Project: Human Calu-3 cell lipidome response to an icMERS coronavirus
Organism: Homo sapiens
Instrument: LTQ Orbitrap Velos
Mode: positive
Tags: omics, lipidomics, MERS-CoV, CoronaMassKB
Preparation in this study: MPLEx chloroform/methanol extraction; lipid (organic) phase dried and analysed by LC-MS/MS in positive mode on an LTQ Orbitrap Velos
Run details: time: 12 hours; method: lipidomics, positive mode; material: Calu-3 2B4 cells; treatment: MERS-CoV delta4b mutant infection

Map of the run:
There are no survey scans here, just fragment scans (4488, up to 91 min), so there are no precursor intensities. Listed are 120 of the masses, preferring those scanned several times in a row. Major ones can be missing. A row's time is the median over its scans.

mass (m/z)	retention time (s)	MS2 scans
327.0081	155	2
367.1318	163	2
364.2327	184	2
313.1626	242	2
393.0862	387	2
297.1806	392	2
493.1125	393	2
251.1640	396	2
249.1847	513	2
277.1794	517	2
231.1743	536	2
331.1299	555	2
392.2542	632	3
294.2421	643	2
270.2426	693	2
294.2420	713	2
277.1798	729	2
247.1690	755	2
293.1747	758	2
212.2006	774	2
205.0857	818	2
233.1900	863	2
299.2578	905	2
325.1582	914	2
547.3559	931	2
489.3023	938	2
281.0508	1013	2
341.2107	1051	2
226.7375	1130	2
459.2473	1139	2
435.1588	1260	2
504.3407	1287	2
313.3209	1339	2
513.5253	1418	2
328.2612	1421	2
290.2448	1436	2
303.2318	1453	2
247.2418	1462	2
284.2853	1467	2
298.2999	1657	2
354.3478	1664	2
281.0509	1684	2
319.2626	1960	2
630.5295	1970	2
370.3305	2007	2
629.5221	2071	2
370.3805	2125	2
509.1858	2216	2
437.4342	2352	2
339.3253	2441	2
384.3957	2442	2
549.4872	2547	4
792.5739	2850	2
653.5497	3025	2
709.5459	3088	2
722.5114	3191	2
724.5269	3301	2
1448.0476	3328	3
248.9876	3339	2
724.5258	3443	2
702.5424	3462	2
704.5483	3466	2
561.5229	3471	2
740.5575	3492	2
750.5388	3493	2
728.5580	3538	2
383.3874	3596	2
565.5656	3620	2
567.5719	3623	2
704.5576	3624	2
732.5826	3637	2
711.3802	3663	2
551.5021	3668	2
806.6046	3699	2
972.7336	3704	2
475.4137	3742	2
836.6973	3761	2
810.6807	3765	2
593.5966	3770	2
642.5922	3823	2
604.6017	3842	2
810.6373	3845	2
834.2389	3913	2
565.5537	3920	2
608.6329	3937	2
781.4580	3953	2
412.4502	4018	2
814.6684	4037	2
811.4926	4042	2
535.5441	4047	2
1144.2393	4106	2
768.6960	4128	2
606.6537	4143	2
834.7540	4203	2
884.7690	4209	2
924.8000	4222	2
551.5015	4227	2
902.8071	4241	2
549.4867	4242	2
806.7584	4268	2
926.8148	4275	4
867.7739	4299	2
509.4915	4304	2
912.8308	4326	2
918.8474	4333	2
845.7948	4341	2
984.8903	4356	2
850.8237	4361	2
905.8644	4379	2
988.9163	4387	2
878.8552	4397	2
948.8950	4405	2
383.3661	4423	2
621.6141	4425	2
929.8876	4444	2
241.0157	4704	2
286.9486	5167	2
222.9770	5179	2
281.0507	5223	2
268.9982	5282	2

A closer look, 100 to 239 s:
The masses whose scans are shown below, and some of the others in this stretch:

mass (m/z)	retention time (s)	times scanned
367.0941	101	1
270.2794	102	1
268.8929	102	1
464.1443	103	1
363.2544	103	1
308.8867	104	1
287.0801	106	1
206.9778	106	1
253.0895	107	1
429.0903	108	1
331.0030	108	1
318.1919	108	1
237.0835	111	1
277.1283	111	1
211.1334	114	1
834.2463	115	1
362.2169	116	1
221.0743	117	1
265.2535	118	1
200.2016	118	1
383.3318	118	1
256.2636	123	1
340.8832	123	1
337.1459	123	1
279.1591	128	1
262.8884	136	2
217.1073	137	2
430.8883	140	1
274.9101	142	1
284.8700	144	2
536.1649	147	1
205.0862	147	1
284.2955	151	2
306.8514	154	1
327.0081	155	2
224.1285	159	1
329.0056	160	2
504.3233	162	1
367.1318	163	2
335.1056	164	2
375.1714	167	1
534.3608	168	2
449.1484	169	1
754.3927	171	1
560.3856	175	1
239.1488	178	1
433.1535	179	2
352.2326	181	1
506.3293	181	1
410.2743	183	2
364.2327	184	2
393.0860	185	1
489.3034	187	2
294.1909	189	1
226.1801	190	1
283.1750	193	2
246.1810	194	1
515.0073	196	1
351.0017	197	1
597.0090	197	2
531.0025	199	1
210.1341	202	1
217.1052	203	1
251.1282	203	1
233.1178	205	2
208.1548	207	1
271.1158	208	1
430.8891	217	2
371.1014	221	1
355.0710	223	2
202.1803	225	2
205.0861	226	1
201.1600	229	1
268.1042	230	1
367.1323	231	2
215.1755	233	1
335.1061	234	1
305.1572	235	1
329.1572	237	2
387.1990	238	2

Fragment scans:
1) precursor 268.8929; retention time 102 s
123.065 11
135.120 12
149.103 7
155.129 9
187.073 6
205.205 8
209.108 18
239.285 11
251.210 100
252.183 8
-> Reads as inorganic or metal-containing ion. A better scan would help confirm this.

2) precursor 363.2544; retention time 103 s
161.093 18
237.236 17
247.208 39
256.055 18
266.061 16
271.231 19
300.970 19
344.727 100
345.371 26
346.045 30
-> Ion formula probably C22H35O4+. A better scan would help confirm this. Some main peaks are unassigned, so the spectrum may be mixed.

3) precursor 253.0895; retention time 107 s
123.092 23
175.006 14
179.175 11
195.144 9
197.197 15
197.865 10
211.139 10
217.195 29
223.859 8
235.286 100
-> Not annotated.

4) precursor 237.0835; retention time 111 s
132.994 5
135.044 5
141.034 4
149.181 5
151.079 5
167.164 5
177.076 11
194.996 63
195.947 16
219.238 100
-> Reads as inorganic or metal-containing ion. A better scan would help confirm this.

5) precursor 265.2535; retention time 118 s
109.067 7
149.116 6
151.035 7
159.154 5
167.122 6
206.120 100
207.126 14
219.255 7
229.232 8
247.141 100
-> Ion formula probably C18H33O+. A better scan would help confirm this. Some main peaks are unassigned, so the spectrum may be mixed.

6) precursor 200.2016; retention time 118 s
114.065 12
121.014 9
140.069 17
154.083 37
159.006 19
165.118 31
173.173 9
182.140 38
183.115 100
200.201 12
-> Ion formula probably C12H26NO+. A better scan would help confirm this. Some main peaks are unassigned, so the spectrum may be mixed.

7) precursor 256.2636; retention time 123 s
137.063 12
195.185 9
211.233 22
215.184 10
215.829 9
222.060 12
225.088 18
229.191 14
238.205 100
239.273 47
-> Ion formula probably C16H34NO+. A better scan would help confirm this.

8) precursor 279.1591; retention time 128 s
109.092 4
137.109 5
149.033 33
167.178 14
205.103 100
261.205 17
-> Ion formula probably C16H23O4+. A better scan would help confirm this.

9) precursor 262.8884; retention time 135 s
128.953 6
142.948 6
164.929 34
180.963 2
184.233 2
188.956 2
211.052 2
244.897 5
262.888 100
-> Reads as inorganic or metal-containing ion.

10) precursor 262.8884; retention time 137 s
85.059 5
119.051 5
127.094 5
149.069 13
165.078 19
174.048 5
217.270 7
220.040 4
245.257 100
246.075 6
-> Reads as inorganic or metal-containing ion. A better scan would help confirm this.

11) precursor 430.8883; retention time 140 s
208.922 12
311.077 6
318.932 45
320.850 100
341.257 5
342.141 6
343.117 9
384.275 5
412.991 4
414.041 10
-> Reads as inorganic or metal-containing ion. A better scan would help confirm this.

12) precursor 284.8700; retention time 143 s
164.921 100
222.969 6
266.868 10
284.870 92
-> Reads as inorganic or metal-containing ion.

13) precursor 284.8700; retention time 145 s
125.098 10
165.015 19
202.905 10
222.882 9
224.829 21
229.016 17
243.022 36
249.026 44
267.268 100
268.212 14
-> Reads as inorganic or metal-containing ion. A better scan would help confirm this.

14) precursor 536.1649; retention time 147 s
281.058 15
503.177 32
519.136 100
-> Reads as siloxane background ion. A better scan would help confirm this.

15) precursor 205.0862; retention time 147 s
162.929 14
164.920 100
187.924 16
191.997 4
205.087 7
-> Reads as inorganic or metal-containing ion.

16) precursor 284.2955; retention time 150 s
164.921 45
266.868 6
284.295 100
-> Ion formula probably C18H38NO+.

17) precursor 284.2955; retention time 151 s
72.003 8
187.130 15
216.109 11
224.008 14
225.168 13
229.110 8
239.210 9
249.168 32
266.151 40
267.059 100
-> Ion formula probably C18H38NO+. A better scan would help confirm this.

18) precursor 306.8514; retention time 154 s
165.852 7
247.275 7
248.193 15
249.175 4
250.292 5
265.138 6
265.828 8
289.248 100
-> Reads as inorganic or metal-containing ion. A better scan would help confirm this.

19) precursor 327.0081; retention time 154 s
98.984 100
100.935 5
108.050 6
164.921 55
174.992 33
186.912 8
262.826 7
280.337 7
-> Ion formula probably C9H19Cl3O4P+.
Ranked candidates for C9H18Cl3O4P [M+H]+: Tris(1-chloro-2-propyl)phosphate, CC(CCl)OP(=O)(OC(C)CCl)OC(C)CCl (20%); other (80%)

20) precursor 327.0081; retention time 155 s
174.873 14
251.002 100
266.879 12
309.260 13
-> Ion formula probably C9H19Cl3O4P+. A better scan would help confirm this.

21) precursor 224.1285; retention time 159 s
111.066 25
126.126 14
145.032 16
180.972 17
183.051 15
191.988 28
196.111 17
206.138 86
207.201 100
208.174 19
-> Ion formula probably C12H18NO3+. A better scan would help confirm this. Some main peaks are unassigned, so the spectrum may be mixed.

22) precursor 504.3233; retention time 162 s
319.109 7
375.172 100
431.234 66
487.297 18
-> Ion formula probably C29H47NO4P+.
Ranked candidates for C29H43O4P [M+NH4]+: CC(C)(C)c1cc2c(c(C(C)(C)C)c1)OP(=O)(O)Oc1c(cc(C(C)(C)C)cc1C(C)(C)C)C2 (47%); other (53%)

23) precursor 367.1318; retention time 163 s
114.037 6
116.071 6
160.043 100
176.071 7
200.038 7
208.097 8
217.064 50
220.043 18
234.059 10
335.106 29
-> Likely COC(=O)C(NC(=O)Cc1ccccc1)C1NC(C(=O)O)C(C)(C)S1 (C17H22N2O5S, [M+H]+). Class: Carboxylic acids and derivatives.
Ranked candidates for C17H22N2O5S [M+H]+: COC(=O)C(NC(=O)Cc1ccccc1)C1NC(C(=O)O)C(C)(C)S1 (72%); other (28%)

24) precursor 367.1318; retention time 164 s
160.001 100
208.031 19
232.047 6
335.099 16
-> Ion formula C17H23N2O5S+; adduct and structure open. A better scan would help confirm this.

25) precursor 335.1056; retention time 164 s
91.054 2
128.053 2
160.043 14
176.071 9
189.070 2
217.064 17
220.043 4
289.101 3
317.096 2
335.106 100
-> Tentative: Penicillin G (C16H18N2O4S, [M+H]+), CC1(C)SC2C(N=C(O)Cc3ccccc3)C(=O)N2C1C(=O)O, or a close isomer. Compound class: Organic acids and derivatives > Carboxylic acids and derivatives.

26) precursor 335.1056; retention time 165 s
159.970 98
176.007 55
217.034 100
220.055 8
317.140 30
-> Ion formula C16H19N2O4S+; adduct and structure open. A better scan would help confirm this.

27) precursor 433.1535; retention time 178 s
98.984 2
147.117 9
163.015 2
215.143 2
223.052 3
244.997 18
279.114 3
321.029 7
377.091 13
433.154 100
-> Tentative formulas, best first: C19H31O7P2+, score 0.31. Precursor loses C4H8 to 377.091. Fragments with one fitting formula: 147.117 C11H15+.

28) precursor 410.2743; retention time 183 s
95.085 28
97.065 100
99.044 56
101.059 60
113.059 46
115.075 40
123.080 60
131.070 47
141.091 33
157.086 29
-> Fragment formulas: 101.059 C5H9O2+, 97.065 C6H9O+. Likely formula C19H36O8 ([M+NH4]+, ion C19H40NO8+).

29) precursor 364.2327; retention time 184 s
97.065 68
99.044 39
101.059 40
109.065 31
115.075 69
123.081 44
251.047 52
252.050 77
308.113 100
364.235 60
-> Ion formula probably C17H34NO7+.

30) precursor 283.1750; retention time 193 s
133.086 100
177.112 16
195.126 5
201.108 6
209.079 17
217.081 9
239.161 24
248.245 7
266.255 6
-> [M+H]+ of C12H26O7; a weak lead is Hexaethylene glycol, OCCOCCOCCOCCOCCOCCO or something close to it. A better scan would help confirm this.
Ranked candidates for C12H26O7 [M+H]+: Hexaethylene glycol, OCCOCCOCCOCCOCCOCCO (13%); other (87%)

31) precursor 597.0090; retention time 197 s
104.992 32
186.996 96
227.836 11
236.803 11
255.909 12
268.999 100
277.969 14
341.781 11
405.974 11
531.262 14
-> Reads as salt cluster ion (C14H21O14Na8+). A better scan would help confirm this.

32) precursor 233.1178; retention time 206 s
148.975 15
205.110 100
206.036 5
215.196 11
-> Ion formula C14H17O3+; adduct and structure open. A better scan would help confirm this. Some main peaks are unassigned, so the spectrum may be mixed.

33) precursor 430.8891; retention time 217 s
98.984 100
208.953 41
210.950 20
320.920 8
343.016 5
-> Reads as inorganic or metal-containing ion.

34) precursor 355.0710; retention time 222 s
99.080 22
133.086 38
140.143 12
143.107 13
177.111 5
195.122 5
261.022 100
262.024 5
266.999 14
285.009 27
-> Reads as siloxane background ion.

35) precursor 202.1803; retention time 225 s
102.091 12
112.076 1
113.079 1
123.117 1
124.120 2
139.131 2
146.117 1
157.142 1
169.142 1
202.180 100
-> [M+H]+ of C11H23NO2; best candidate, uncertain: 4-Hydroxy-1-(2-hydroxyethyl)-2,2,6,6-tetramethylpiperidine, CC1(C)CC(O)CC(C)(C)N1CCO. A better scan would help confirm this.
Ranked candidates for C11H23NO2 [M+H]+: 4-Hydroxy-1-(2-hydroxyethyl)-2,2,6,6-tetramethylpiperidine, CC1(C)CC(O)CC(C)(C)N1CCO (60%); other (40%)

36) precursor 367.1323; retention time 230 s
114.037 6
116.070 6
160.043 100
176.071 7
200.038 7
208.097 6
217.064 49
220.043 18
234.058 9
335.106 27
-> Peaks explained: 335.106 C16H19N2O4S+, 234.058 C12H12NO2S+, 220.043 C11H10NO2S+, 160.043 C6H10NO2S+. Likely COC(=O)C(NC(=O)Cc1ccccc1)C1NC(C(=O)O)C(C)(C)S1 (C17H22N2O5S, [M+H]+). Class: Carboxylic acids and derivatives.
Ranked candidates for C17H22N2O5S [M+H]+: COC(=O)C(NC(=O)Cc1ccccc1)C1NC(C(=O)O)C(C)(C)S1 (72%); other (28%)

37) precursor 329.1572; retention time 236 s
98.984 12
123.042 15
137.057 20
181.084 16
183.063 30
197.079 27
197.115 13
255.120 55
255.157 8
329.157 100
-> Tentative formulas, best first: C14H26NaO7+, score 0.12. Precursor loses C2H2O3 to 255.157, C5H8O4 to 197.115.

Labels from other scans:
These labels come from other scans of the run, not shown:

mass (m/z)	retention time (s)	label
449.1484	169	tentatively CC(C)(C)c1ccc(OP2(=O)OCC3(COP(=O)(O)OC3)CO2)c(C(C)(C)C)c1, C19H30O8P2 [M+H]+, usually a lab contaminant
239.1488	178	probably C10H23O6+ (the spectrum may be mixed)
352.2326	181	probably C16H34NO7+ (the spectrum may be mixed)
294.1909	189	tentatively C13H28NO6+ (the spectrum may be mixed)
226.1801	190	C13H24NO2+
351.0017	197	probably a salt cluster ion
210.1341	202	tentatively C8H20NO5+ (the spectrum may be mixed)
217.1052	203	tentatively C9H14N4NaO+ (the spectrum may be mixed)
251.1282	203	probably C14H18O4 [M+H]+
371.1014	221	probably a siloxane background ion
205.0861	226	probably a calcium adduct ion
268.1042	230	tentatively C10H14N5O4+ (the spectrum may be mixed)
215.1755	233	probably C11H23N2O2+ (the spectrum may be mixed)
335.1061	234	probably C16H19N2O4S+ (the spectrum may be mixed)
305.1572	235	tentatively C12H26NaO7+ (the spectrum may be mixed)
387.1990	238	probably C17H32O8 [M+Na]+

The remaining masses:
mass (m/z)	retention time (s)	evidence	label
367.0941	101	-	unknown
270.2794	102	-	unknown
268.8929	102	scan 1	probably an inorganic or metal-containing ion
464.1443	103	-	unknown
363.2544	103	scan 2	tentatively C22H35O4+ (the spectrum may be mixed)
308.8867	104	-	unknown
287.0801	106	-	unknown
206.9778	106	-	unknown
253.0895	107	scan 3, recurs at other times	unknown (perhaps background, or a peak's tail)
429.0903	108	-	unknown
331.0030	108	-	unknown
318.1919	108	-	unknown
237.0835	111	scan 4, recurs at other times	probably an inorganic or metal-containing ion (perhaps background, or a peak's tail)
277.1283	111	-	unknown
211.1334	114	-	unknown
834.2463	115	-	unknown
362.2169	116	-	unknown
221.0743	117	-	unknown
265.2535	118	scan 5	tentatively C18H33O+ (the spectrum may be mixed)
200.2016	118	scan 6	tentatively C12H26NO+ (the spectrum may be mixed)
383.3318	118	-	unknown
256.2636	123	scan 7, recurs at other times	tentatively C16H34NO+ (perhaps background, or a peak's tail)
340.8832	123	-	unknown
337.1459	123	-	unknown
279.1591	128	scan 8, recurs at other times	tentatively C16H23O4+ (perhaps background, or a peak's tail)
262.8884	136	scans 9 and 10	probably an inorganic or metal-containing ion
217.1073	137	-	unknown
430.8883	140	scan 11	probably an inorganic or metal-containing ion
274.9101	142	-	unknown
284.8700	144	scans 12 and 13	probably an inorganic or metal-containing ion
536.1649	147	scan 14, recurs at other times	probably a siloxane background ion (perhaps background, or a peak's tail)
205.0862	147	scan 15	probably an inorganic or metal-containing ion
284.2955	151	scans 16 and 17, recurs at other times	tentatively C18H38NO+ (perhaps background, or a peak's tail)
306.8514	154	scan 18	probably an inorganic or metal-containing ion
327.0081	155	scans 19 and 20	tentatively C9H19Cl3O4P+
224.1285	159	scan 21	tentatively C12H18NO3+ (the spectrum may be mixed)
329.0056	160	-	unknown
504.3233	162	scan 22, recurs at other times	tentatively C29H47NO4P+ (perhaps background, or a peak's tail)
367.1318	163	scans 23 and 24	likely COC(=O)C(NC(=O)Cc1ccccc1)C1NC(C(=O)O)C(C)(C)S1, C17H22N2O5S [M+H]+
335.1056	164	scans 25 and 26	tentatively Penicillin G or an isomer, C16H18N2O4S [M+H]+
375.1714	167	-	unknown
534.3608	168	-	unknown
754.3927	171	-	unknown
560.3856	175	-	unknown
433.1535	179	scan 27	unknown
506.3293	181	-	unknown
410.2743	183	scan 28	probably C19H36O8 [M+NH4]+
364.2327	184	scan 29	tentatively C17H34NO7+
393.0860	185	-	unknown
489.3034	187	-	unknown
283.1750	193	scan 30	tentatively Hexaethylene glycol or an isomer, C12H26O7 [M+H]+, usually a lab contaminant
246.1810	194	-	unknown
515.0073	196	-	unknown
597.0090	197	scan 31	probably a salt cluster ion
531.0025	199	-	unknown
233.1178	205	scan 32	probably C14H17O3+ (the spectrum may be mixed)
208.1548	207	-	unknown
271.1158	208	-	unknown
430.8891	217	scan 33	probably an inorganic or metal-containing ion
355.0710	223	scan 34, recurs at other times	probably a siloxane background ion (perhaps background, or a peak's tail)
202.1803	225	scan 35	tentatively 4-Hydroxy-1-(2-hydroxyethyl)-2,2,6,6-tetramethylpiperidine, C11H23NO2 [M+H]+, usually a lab contaminant
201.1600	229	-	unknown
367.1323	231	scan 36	likely COC(=O)C(NC(=O)Cc1ccccc1)C1NC(C(=O)O)C(C)(C)S1, C17H22N2O5S [M+H]+
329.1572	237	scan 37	unknown